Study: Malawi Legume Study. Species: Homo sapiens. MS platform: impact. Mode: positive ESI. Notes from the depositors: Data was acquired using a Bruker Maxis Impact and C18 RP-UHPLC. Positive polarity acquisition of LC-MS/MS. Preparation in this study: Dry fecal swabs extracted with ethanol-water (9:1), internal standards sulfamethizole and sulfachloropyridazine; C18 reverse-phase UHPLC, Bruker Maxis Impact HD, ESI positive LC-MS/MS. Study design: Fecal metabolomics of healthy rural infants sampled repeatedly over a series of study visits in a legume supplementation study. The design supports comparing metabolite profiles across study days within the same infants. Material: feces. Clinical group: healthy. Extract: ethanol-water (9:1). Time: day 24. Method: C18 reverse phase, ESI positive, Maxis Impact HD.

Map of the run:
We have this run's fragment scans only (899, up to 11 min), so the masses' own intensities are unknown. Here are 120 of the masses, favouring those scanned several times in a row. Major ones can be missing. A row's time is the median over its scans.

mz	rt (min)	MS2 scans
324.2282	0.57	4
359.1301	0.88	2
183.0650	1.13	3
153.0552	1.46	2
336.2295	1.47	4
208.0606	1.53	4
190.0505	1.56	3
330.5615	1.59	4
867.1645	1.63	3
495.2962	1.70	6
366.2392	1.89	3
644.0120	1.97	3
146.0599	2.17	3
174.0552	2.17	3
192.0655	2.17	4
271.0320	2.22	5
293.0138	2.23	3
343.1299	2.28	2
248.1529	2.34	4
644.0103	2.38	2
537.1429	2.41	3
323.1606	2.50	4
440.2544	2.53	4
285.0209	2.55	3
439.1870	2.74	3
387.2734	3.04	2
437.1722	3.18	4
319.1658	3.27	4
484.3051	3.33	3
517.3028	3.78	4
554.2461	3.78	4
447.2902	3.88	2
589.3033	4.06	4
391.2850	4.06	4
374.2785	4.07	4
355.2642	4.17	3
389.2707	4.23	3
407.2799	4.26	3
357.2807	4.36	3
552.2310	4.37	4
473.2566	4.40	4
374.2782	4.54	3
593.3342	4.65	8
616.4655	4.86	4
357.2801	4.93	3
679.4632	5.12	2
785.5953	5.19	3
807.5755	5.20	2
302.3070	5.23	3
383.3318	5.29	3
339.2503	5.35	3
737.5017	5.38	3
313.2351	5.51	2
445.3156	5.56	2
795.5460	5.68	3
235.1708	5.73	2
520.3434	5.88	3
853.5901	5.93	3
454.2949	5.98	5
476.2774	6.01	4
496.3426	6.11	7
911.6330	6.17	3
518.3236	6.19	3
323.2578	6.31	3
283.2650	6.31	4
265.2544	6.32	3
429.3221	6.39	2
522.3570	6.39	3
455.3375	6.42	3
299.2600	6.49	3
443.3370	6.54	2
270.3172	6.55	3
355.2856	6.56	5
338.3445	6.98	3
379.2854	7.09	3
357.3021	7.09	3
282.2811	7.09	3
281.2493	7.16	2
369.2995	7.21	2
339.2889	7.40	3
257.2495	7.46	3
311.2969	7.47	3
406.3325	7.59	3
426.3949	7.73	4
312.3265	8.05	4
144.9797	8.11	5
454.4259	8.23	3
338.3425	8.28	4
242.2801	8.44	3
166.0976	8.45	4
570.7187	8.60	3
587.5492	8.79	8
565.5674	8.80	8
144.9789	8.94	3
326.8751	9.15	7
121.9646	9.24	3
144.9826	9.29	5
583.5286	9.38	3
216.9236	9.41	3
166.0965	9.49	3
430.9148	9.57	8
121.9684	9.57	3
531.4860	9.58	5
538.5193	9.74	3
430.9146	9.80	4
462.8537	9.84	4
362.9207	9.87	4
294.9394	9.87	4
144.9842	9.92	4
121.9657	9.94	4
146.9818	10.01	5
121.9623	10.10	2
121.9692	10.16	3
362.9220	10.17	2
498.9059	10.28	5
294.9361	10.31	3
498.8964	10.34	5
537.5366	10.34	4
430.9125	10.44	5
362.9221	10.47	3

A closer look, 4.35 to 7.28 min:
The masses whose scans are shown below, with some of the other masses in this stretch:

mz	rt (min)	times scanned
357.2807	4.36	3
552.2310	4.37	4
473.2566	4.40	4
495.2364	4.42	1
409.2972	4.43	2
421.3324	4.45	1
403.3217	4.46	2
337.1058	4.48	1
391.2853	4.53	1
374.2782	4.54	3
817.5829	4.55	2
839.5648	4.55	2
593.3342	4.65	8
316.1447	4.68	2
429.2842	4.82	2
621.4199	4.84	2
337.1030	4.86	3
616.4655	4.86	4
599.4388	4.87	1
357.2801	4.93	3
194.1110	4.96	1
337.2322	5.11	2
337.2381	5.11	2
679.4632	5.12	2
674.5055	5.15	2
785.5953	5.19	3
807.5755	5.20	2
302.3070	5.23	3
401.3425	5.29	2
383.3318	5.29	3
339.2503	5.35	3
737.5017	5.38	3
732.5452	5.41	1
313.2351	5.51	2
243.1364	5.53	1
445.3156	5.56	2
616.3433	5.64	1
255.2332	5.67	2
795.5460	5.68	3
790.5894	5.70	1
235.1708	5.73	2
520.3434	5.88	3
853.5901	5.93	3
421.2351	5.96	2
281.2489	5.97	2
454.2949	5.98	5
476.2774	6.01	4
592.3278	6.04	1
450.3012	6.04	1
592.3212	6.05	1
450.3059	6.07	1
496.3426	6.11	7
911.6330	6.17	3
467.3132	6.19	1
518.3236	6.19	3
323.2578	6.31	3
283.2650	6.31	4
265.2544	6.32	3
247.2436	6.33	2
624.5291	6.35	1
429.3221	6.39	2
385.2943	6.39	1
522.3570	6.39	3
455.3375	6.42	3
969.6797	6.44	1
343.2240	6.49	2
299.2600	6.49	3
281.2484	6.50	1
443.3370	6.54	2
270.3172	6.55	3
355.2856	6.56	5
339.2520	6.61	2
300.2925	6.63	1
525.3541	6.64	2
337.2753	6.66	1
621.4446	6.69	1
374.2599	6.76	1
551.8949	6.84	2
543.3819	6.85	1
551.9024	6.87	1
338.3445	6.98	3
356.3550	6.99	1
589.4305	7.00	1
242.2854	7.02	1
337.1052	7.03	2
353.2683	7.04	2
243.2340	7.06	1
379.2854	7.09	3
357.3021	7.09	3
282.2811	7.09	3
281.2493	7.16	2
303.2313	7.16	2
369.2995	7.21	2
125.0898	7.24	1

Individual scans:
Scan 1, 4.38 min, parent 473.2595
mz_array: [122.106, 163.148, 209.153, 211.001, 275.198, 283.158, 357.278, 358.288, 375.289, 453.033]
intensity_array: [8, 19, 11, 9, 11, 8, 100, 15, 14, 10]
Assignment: Likely formula C24H40O7S ([M+H]+, ion C24H41O7S+). Much of the strong signal is not assigned to this ion.

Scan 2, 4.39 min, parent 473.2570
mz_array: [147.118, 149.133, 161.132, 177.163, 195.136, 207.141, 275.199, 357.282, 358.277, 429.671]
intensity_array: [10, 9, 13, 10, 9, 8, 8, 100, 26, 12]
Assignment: Likely formula C24H40O7S ([M+H]+, ion C24H41O7S+). Likely class: Steroids and steroid derivatives.
Peak assignments:
147.118: C11H15+
149.133: C11H17+
161.132: C12H17+
177.163: C13H21+
207.141: C10H23O2S+
275.199: C18H27O2+
357.282: C21H41O2S+

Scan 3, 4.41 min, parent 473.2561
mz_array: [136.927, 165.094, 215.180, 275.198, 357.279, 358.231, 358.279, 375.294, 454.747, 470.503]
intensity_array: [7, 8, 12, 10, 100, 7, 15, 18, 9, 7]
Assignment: Likely formula C24H40O7S ([M+H]+, ion C24H41O7S+).

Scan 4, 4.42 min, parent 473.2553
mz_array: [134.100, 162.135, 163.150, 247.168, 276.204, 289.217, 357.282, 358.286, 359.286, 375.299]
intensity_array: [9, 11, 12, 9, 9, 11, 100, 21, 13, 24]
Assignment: Likely formula C24H40O7S ([M+H]+, ion C24H41O7S+). Likely class: Steroids and steroid derivatives.
Peak assignments:
289.217: C19H29O2+
357.282: C21H41O2S+

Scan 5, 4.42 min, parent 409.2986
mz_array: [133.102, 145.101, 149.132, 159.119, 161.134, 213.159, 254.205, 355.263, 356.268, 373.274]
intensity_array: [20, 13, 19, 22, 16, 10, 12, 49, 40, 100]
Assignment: Ion formula C24H41O5+; adduct and structure open. This scan alone may not settle the call.
Peak assignments:
133.102: C10H13+
145.101: C11H13+
149.132: C11H17+
161.134: C12H17+
355.263: C24H35O2+
373.274: C24H37O3+

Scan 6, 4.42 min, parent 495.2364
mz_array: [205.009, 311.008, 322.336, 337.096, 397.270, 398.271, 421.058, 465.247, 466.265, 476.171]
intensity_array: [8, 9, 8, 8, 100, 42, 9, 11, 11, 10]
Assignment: Appears at about the same time as scan 1, and the two masses fit one molecule, C24H40O7S, as [M+H]+ there and [M+Na]+ here. The ion is then C24H40NaO7S+.
Ranked candidates for C24H40O7S [M+Na]+:
CC(CCC(=O)O)C1CCC2C3CCC4CC(OS(=O)(=O)O)CCC4(C)C3CC(O)C12C (18%)
Chenodeoxycholic acid sulfate, CC(CCC(=O)O)C1CCC2C3C(OS(=O)(=O)O)CC4CC(O)CCC4(C)C3CCC12C (4%)
deoxycholic acid 12-sulfate, CC(CCC(=O)O)C1CCC2C3CCC4CC(O)CCC4(C)C3CC(OS(=O)(=O)O)C12C (4%)
something else (74%)
Peak assignments:
397.270: C24H38NaO3+

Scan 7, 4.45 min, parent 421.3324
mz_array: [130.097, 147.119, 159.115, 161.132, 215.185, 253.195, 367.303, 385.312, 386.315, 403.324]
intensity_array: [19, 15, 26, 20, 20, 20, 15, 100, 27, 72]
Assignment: Ion formula C26H45O4+; adduct and structure open.

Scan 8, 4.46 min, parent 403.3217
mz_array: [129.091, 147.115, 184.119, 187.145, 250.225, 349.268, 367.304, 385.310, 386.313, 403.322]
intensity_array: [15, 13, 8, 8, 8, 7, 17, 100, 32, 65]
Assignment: Ion formula C26H43O3+; adduct and structure open.
Ranked candidates for C26H42O3 [M+H]+:
CC(=O)C12CCCCC1CC1C3CC(C)C4(O)CC(O)CCC4(C)C3CCC12C (17%)
something else (83%)
Peak assignments:
129.091: C7H13O2+
367.304: C26H39O+
385.310: C26H41O2+
403.322: precursor

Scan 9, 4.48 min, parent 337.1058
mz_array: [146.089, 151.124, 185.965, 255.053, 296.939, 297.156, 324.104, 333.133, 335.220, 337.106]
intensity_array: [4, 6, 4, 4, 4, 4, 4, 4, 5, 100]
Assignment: Tentative composition C18H18NaO5+. This ion alone may not settle the call.

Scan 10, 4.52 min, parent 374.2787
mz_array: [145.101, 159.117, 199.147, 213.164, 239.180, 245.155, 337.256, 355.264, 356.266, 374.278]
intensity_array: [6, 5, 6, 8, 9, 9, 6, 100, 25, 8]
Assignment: Low-mass fragments fit 159.117 C12H15+. Candidate ion formulas, none certain: C22H36N3O2+ 0.26. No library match.

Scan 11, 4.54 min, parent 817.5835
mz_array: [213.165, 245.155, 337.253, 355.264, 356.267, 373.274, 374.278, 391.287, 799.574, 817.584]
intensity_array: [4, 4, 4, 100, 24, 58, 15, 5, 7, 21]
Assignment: Ion formula C48H81O10+; adduct and structure open. Likely class: Steroids and steroid derivatives.
Peak assignments:
245.155: C16H21O2+
337.253: C24H33O+
355.264: C24H35O2+
373.274: C24H37O3+
391.287: C24H39O4+
799.574: C48H79O9+
817.584: precursor

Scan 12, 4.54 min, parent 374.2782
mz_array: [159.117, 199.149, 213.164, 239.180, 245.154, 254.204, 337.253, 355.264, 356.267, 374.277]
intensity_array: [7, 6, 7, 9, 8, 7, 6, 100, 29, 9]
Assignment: Low-mass fragments fit 159.117 C12H15+. Candidate ion formulas, none certain: C22H36N3O2+ 0.24. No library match.

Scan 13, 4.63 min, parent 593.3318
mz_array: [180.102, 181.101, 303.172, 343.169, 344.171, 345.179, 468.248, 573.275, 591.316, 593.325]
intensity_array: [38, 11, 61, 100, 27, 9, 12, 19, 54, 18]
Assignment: Tentatively Urobilinogen, CCC1=C(C)C(Cc2[nH]c(Cc3[nH]c(CC4NC(=O)C(C)=C4CC)c(C)c3CCC(=O)O)c(CCC(=O)O)c2C)NC1=O (C33H44N4O6, [M+H]+). Likely class: Tetrapyrroles and derivatives.
Ranked candidates for C33H44N4O6 [M+H]+:
Urobilinogen, CCC1=C(C)C(Cc2[nH]c(Cc3[nH]c(CC4NC(=O)C(C)=C4CC)c(C)c3CCC(=O)O)c(CCC(=O)O)c2C)NC1=O (58%)
CCC1=C(C)C(Cc2[nH]c(Cc3[nH]c(CC4NC(=O)C(CC)=C4C)c(C)c3CCC(=O)O)c(CCC(=O)O)c2C)NC1=O (5%)
something else (37%)
Peak assignments:
180.102: C10H14NO2+
181.101: C14H13+
303.172: C17H23N2O3+
343.169: C24H23O2+
345.179: C14H25N4O6+
468.248: C26H34N3O5+

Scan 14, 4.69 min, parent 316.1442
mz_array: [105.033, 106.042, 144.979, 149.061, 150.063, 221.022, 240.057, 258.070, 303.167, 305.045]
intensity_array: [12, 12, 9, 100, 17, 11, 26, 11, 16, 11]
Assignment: Formula: undetermined. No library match.

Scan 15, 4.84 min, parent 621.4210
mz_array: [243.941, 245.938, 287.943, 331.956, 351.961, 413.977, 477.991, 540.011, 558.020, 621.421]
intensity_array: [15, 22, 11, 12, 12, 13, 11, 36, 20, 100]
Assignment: Ion formula C30H62NaO11+; adduct and structure open. This ion alone may not settle the call. Much of the strong signal is not assigned to this ion.

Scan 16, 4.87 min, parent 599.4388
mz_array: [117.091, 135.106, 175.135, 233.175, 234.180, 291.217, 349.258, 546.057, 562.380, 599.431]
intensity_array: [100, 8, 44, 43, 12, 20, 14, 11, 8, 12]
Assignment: Tentatively PPG (10), CC(O)COC(C)COC(C)COC(C)COC(C)COC(C)COC(C)COC(C)COC(C)COC(C)CO (C30H62O11, [M+H]+). Likely class: Organooxygen compounds.
Ranked candidates for C30H62O11 [M+H]+:
PPG (10), CC(O)COC(C)COC(C)COC(C)COC(C)COC(C)COC(C)COC(C)COC(C)COC(C)CO (51%)
CC(O)COC(C)COC(C)COC(C)COC(C)COCC(C)OCC(C)OCC(C)OCC(C)OCC(C)O (16%)
something else (33%)
Peak assignments:
117.091: C6H13O2+
175.135: C9H19O3+
233.175: C12H25O4+
291.217: C15H31O5+
349.258: C18H37O6+

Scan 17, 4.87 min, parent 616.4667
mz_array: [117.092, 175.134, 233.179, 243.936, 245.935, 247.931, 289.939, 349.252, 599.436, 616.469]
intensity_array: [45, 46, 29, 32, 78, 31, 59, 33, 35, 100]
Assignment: Elutes with scan 16, and together they fit one molecule, C30H62O11, as [M+H]+ there and [M+NH4]+ here. The ion is then C30H66NO11+.

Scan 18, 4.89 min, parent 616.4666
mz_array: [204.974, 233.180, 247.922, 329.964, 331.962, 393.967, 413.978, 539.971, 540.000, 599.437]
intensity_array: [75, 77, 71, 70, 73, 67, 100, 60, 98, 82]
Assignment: Comes out with scan 16, and the two masses fit one molecule, C30H62O11, as [M+H]+ there and [M+NH4]+ here. That would make the ion C30H66NO11+.

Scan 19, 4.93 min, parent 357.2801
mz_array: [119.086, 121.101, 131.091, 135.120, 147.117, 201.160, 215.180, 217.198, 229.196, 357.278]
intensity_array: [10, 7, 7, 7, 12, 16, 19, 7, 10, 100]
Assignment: Tentatively the lipid FA 24:6 (C24H36O2, [M+H]+).

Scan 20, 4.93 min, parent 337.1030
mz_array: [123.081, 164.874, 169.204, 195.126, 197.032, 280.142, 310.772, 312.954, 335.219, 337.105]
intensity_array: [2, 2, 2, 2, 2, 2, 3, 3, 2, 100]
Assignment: Tentative composition C18H18NaO5+. This ion alone may not settle the call.

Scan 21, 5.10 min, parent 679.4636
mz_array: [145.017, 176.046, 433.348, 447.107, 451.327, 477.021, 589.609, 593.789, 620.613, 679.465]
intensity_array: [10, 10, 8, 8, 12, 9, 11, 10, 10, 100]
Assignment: Tentative composition C33H68NaO12+. This ion alone may not settle the call.

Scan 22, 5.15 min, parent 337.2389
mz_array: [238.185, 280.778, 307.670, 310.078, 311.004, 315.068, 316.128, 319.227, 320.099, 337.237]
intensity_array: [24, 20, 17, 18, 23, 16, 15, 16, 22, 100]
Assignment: Tentative composition C20H33O4+. This scan alone may not settle the call.

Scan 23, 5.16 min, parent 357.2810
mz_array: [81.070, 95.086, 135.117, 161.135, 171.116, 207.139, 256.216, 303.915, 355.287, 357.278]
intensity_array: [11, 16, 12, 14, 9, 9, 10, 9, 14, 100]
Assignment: Ion formula C24H37O2+; adduct and structure open. This scan alone may not settle the call.

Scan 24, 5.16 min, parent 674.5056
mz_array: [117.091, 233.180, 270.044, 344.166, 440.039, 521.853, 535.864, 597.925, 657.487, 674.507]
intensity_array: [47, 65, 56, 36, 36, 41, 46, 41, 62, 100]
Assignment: Tentative composition C33H72NO12+. This scan alone may not settle the call. Much of the strong signal is not assigned to this ion.

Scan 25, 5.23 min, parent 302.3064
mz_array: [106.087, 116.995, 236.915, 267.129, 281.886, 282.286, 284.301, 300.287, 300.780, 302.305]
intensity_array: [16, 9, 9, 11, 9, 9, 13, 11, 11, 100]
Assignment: Ion formula C18H40NO2+; adduct and structure open.

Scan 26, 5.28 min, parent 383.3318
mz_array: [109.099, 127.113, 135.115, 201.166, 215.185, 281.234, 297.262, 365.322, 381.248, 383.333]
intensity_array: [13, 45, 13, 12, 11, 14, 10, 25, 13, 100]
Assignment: Ion formula C27H43O+; adduct and structure open.

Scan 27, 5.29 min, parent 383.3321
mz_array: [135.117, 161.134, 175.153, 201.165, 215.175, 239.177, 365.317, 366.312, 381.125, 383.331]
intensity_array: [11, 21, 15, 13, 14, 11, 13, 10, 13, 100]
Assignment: Tentative composition C27H43O+.

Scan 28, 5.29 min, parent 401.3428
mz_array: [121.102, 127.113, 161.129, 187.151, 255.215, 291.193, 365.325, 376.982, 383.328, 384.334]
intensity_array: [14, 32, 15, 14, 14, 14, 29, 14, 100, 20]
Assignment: Ion formula C27H45O2+; adduct and structure open.

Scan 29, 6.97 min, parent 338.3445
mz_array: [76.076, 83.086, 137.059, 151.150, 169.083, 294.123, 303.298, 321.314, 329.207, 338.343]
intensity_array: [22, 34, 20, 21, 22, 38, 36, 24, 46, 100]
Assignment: Tentative composition C22H44NO+. This scan alone may not settle the call.

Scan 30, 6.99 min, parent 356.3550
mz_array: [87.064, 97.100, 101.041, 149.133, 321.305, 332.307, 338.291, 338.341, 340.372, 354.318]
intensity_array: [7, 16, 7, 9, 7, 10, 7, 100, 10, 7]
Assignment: Tentative composition C22H46NO2+.
Peak assignments:
97.100: C7H13+
149.133: C11H17+
338.341: C22H44NO+

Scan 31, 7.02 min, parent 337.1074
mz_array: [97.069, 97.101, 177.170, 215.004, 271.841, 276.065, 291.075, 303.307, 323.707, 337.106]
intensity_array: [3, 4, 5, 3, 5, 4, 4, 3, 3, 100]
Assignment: Tentative composition C18H18NaO5+. This scan alone may not settle the call.

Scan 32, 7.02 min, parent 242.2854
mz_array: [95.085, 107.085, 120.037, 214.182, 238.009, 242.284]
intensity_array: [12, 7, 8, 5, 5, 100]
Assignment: Tentative composition C16H36N+.

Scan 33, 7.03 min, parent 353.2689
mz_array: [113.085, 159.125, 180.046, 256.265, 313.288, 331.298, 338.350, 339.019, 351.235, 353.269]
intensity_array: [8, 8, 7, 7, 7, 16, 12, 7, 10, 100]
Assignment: Tentative composition C21H37O4+. This scan alone may not settle the call.

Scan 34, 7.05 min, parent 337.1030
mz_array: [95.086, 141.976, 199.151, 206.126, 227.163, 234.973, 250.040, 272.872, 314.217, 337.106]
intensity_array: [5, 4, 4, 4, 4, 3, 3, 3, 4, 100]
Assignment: Tentative composition C18H18NaO5+. This scan alone may not settle the call.

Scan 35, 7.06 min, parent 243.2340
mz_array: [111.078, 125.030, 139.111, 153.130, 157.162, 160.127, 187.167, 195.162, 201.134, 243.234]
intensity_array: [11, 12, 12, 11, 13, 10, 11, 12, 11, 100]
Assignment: Tentative composition C15H31O2+. This scan alone may not settle the call.

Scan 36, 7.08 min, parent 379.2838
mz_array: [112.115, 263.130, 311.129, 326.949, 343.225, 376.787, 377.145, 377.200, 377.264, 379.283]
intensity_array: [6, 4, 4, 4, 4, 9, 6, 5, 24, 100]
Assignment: Tentative composition C23H39O4+. This scan alone may not settle the call.

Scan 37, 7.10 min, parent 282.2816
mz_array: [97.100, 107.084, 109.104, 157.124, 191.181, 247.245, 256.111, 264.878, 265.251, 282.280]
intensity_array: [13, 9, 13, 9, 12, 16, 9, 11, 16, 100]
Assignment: Ion formula C18H36NO+; adduct and structure open. This scan alone may not settle the call.

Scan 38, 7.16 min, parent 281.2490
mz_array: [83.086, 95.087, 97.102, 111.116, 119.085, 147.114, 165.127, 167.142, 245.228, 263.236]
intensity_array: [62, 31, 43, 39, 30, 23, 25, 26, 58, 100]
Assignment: Likely formula C18H32O2 ([M+H]+, ion C18H33O2+). Likely class: Fatty Acyls.
Peak assignments:
83.086: C6H11+
97.102: C7H13+
119.085: C9H11+
165.127: C11H17O+
245.228: C18H29+
263.236: C18H31O+

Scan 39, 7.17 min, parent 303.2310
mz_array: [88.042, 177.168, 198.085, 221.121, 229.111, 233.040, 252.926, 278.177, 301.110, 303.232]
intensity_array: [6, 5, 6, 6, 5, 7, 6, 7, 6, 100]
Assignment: Appears at about the same time as scan 38, and the two masses fit one molecule, C18H32O2, as [M+H]+ there and [M+Na]+ here. Going by this scan only: Tentative composition C20H31O2+. This scan alone may not settle the call.

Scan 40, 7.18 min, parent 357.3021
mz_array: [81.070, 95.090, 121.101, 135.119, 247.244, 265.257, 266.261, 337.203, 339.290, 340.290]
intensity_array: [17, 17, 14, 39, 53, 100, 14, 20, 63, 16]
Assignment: Ion formula C21H41O4+; adduct and structure open. This scan alone may not settle the call. Much of the strong signal is not assigned to this ion.

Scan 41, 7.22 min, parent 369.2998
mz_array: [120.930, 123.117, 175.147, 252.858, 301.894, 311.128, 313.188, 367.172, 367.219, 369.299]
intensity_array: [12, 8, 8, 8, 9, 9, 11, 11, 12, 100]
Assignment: Tentative composition C22H41O4+. This scan alone may not settle the call.

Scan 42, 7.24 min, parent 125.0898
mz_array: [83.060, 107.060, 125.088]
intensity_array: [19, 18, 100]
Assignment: Likely formula C6H9N3 ([M+H]+, ion C6H10N3+). The selected precursor is its M+1 isotope peak.

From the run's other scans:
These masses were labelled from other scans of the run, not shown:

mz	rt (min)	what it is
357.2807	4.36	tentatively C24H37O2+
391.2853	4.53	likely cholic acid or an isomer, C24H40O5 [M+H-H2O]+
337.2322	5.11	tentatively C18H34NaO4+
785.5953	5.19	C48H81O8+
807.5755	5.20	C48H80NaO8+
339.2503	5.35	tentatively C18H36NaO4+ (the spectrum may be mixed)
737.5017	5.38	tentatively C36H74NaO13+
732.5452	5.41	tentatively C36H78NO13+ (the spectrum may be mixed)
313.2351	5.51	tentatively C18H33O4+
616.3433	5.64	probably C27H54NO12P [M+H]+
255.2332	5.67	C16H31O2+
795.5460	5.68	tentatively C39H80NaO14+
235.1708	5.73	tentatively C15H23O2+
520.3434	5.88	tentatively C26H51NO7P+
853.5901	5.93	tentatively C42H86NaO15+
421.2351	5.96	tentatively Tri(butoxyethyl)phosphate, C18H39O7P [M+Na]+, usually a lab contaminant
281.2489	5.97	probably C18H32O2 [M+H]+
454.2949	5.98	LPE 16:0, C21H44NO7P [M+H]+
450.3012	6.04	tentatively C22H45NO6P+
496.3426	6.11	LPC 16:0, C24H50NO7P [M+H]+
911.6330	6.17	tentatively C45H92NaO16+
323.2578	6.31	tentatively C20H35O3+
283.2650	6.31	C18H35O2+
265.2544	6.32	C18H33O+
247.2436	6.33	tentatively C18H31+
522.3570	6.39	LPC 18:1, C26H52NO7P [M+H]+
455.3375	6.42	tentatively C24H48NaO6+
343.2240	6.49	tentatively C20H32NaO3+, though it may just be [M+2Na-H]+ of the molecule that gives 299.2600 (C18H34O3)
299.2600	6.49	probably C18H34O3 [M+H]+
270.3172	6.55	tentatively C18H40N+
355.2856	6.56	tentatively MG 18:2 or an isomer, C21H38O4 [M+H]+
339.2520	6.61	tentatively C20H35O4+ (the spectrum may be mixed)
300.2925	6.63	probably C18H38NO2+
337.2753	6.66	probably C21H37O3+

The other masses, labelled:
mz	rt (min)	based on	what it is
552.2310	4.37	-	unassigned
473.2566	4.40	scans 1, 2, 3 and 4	probably C24H40O7S [M+H]+ (the spectrum may be mixed)
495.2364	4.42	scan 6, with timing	probably [M+Na]+ of the molecule that gives 473.2566 (C24H40O7S)
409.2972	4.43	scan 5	probably C24H41O5+
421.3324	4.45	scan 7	probably C26H45O4+
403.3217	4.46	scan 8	C26H43O3+
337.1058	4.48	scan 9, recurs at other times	tentatively C18H18NaO5+ (perhaps background, or a peak's tail)
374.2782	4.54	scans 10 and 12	unassigned
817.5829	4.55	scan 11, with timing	probably [2M+H]+ of the molecule that gives 391.2853 (likely cholic acid or an isomer)
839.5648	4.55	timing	probably [2M+Na]+ of the molecule that gives 391.2853 (likely cholic acid or an isomer)
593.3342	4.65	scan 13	tentatively Urobilinogen, C33H44N4O6 [M+H]+
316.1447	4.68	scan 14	unassigned
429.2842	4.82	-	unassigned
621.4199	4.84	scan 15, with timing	probably [M+Na]+ of the molecule that gives 599.4388 (tentatively PPG (10)), usually a lab contaminant
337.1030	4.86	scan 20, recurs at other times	tentatively C18H18NaO5+ (perhaps background, or a peak's tail)
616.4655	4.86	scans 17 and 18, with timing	probably [M+NH4]+ of the molecule that gives 599.4388 (tentatively PPG (10)), usually a lab contaminant
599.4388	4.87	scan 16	tentatively PPG (10), C30H62O11 [M+H]+, usually a lab contaminant
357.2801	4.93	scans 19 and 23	tentatively FA 24:6, C24H36O2 [M+H]+
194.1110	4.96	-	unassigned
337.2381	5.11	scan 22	tentatively C20H33O4+
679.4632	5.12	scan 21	tentatively C33H68NaO12+
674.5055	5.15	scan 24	tentatively C33H72NO12+ (the spectrum may be mixed)
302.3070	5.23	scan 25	probably C18H40NO2+
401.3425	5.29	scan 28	probably C27H45O2+
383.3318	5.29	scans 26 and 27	probably C27H43O+
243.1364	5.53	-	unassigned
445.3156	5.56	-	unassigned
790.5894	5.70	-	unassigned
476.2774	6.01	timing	probably [M+Na]+ of the molecule that gives 454.2949 (LPE 16:0)
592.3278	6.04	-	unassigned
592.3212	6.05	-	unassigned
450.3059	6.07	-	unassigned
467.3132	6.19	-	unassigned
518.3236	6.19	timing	probably [M+Na]+ of the molecule that gives 496.3426 (LPC 16:0)
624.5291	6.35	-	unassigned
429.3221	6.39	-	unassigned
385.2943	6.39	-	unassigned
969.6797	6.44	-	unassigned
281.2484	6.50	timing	probably [M+H-H2O]+ of the molecule that gives 299.2600 (C18H34O3)
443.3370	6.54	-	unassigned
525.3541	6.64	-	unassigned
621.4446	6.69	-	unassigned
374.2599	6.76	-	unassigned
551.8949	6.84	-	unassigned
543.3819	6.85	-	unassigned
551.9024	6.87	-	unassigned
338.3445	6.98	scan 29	tentatively C22H44NO+
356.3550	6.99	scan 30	tentatively C22H46NO2+
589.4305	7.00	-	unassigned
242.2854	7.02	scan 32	tentatively C16H36N+
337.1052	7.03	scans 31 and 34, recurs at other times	tentatively C18H18NaO5+ (perhaps background, or a peak's tail)
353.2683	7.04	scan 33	tentatively C21H37O4+
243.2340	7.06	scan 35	tentatively C15H31O2+
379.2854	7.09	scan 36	tentatively C23H39O4+
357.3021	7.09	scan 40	probably C21H41O4+ (the spectrum may be mixed)
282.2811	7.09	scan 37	probably C18H36NO+
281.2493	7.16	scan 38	probably C18H32O2 [M+H]+
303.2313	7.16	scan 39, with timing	tentatively C20H31O2+, though it may just be [M+Na]+ of the molecule that gives 281.2493 (C18H32O2)
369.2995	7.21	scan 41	tentatively C22H41O4+
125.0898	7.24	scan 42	perhaps an isotope peak of C6H10N3+

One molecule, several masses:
- At 4.40 min, 2 masses probably come from one molecule, C24H40O7S: 473.2566 [M+H]+ and 495.2364 [M+Na]+.
- At 4.53 min, 3 masses probably come from one molecule, likely cholic acid or an isomer (C24H40O5): 391.2853 [M+H-H2O]+, 817.5829 [2M+H]+ and 839.5648 [2M+Na]+.
- At 4.87 min, 3 masses probably come from one molecule, tentatively PPG (10) (C30H62O11), usually a lab contaminant: 599.4388 [M+H]+, 621.4199 [M+Na]+ and 616.4655 [M+NH4]+.
- At 5.98 min, 2 masses probably come from one molecule, LPE 16:0 (C21H44NO7P): 454.2949 [M+H]+ and 476.2774 [M+Na]+.
- At 6.11 min, 2 masses probably come from one molecule, LPC 16:0 (C24H50NO7P): 496.3426 [M+H]+ and 518.3236 [M+Na]+.
- At 6.49 min, 2 masses probably come from one molecule, C18H34O3: 299.2600 [M+H]+ and 281.2484 [M+H-H2O]+.